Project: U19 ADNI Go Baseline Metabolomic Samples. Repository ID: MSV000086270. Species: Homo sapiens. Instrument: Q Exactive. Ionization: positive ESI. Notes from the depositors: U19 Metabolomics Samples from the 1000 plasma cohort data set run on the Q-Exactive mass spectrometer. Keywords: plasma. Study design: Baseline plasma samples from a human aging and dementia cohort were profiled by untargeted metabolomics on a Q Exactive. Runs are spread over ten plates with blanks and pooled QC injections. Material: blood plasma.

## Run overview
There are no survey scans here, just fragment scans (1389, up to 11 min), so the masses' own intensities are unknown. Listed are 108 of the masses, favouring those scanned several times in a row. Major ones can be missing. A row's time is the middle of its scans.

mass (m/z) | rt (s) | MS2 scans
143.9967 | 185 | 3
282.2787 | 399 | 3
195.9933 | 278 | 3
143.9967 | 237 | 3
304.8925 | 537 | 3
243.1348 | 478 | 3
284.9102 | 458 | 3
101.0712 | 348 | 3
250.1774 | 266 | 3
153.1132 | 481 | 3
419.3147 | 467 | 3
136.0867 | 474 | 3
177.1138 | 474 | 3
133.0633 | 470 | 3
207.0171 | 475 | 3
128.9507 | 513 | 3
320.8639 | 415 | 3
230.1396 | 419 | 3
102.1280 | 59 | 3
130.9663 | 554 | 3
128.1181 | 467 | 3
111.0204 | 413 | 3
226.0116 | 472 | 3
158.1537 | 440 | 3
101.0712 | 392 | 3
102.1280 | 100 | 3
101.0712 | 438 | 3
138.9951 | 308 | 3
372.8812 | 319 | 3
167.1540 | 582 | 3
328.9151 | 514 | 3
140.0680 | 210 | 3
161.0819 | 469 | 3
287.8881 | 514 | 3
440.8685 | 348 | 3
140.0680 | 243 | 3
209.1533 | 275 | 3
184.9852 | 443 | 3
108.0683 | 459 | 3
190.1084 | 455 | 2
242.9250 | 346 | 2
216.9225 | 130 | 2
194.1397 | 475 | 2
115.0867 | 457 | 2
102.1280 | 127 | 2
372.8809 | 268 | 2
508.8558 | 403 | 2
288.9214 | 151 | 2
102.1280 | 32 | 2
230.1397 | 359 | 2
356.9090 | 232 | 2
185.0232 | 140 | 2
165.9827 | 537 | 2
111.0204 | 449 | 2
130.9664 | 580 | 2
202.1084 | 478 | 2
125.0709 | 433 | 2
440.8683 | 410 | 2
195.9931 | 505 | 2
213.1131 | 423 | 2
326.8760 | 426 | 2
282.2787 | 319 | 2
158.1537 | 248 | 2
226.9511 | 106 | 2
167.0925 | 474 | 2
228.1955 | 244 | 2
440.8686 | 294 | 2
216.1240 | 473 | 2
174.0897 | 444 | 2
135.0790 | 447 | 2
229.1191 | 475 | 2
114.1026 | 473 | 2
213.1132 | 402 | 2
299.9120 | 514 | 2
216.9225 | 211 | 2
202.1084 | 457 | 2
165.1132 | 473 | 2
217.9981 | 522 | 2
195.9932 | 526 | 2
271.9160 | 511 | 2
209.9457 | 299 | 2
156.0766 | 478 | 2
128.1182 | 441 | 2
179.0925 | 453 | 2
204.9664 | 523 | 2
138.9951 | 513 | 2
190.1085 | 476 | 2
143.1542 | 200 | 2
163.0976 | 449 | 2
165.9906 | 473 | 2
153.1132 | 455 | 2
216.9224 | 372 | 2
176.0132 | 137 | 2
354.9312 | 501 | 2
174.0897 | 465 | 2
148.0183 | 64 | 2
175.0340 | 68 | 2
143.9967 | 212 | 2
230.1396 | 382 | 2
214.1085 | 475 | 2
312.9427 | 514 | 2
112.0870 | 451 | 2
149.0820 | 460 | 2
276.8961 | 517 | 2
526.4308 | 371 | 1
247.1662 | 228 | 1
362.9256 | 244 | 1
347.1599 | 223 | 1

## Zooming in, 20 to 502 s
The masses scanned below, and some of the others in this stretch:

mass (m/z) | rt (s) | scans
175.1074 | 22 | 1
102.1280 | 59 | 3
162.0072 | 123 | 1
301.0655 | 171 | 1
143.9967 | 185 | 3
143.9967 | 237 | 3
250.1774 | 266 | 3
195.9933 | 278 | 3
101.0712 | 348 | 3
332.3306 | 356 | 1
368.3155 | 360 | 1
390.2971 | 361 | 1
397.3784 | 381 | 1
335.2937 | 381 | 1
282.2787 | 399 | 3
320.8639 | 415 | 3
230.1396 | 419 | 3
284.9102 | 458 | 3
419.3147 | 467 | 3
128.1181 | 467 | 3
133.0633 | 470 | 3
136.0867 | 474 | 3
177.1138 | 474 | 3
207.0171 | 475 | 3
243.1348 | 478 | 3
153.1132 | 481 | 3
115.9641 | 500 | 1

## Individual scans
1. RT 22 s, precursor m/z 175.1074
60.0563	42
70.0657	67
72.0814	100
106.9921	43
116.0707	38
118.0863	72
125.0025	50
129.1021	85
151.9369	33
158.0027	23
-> C7H15N2O3+; most likely C7H14N2O3 as [M+H]+. No structure assigned. Class: Carboxylic acids and derivatives. A better scan would help confirm this.
Structure candidates for C7H14N2O3 [M+H]+, most likely first: Gly-Val, CC(C)C(NC(=O)CN)C(=O)O, p=45% | something else, p=55%
Annotated peaks: 129.1021 C6H13N2O+ (CH2O2 lost) | 118.0863 C5H12NO2+ (C2H3NO lost) | 116.0707 C5H10NO2+ (C2H5NO lost) | 72.0814 C4H10N+ (C3H5NO3 lost) | 70.0657 C4H8N+ (C3H7NO3 lost)

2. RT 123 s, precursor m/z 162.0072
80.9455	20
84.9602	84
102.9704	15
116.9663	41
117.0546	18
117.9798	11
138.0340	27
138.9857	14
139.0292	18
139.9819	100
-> Likely inorganic or metal-containing ion.

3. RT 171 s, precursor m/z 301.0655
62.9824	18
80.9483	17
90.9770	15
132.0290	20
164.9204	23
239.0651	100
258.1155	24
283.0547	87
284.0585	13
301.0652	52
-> Losses from the precursor: H2O to 283.0547. No formula scored well. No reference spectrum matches.

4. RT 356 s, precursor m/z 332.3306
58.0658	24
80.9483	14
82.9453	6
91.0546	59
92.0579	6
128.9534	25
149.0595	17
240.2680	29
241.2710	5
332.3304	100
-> [M]+ of C23H42N: Benzyl-dimethyl-tetradecylammonium, CCCCCCCCCCCCCC[N+](C)(C)Cc1ccccc1, or an isomer much like it. Class: Benzene and substituted derivatives. A better scan would help confirm this.
Annotated peaks: 332.3304 C23H42N+ precursor | 240.2680 C16H34N+ (C7H8 lost) | 91.0546 C7H7+ | 58.0658 C3H8N+

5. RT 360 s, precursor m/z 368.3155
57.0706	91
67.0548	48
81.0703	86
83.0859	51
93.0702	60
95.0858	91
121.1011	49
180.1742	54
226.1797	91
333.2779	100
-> C22H42NO3+; most likely C22H41NO3 as [M+H]+. No structure assigned.
Annotated peaks: 333.2779 C22H37O2+ (H2O + NH3 lost) | 226.1797 C13H24NO2+ (C9H18O lost) | 180.1742 C12H22N+ (C10H20O3 lost) | 121.1011 C9H13+ | 95.0858 C7H11+ | 93.0702 C7H9+ | 83.0859 C6H11+ | 81.0703 C6H9+ | 67.0548 C5H7+ | 57.0706 C4H9+

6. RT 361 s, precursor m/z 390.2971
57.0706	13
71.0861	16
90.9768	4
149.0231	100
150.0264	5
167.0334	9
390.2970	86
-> Appears at about the same time as scan 5, and together they fit one molecule, C22H41NO3, as [M+H]+ there and [M+Na]+ here. So this ion is probably C22H41NNaO3+.

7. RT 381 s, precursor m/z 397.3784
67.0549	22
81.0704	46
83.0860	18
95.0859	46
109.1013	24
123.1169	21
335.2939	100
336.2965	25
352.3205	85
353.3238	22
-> Tentative composition C24H49N2O2+. This ion alone may not settle the call.
Annotated peaks: 352.3205 C22H42NO2+ (C2H7N lost) | 123.1169 C9H15+ | 109.1013 C8H13+ | 95.0859 C7H11+ | 83.0860 C6H11+ | 81.0704 C6H9+ | 67.0549 C5H7+

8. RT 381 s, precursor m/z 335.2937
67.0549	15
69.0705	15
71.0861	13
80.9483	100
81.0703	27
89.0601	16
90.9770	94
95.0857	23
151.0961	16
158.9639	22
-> The ion is C22H39O2+. This ion alone may not settle the call. Some main peaks are unassigned, so the spectrum may be mixed.

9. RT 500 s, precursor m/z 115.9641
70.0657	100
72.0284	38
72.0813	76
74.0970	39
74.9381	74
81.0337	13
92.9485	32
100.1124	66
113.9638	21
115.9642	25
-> No formula scored well. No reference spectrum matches.

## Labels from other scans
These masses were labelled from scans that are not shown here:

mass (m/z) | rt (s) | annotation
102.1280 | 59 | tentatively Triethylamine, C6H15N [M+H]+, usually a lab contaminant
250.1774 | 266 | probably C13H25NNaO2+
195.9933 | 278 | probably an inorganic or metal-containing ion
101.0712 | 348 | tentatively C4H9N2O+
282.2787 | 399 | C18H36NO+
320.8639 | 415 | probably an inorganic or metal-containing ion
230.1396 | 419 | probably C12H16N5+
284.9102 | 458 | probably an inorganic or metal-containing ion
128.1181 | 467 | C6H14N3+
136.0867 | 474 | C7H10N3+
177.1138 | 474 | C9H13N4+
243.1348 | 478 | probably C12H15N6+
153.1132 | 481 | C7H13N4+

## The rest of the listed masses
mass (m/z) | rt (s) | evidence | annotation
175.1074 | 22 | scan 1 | probably C7H14N2O3 [M+H]+
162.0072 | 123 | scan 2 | probably an inorganic or metal-containing ion
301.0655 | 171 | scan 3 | unassigned
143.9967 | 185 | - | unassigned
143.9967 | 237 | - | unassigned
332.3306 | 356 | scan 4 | likely Benzyl-dimethyl-tetradecylammonium or an isomer, C23H42N [M]+, usually a lab contaminant
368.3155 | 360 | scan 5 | probably C22H41NO3 [M+H]+
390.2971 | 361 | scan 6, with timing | probably [M+Na]+ of the molecule that gives 368.3155 (C22H41NO3)
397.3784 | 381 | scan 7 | tentatively C24H49N2O2+
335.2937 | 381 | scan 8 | probably C22H39O2+ (the spectrum may be mixed)
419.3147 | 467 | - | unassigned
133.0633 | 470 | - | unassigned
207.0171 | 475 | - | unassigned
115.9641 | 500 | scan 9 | unassigned

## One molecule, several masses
- At 360 s, 2 masses probably come from one molecule, C22H41NO3: 368.3155 [M+H]+ and 390.2971 [M+Na]+.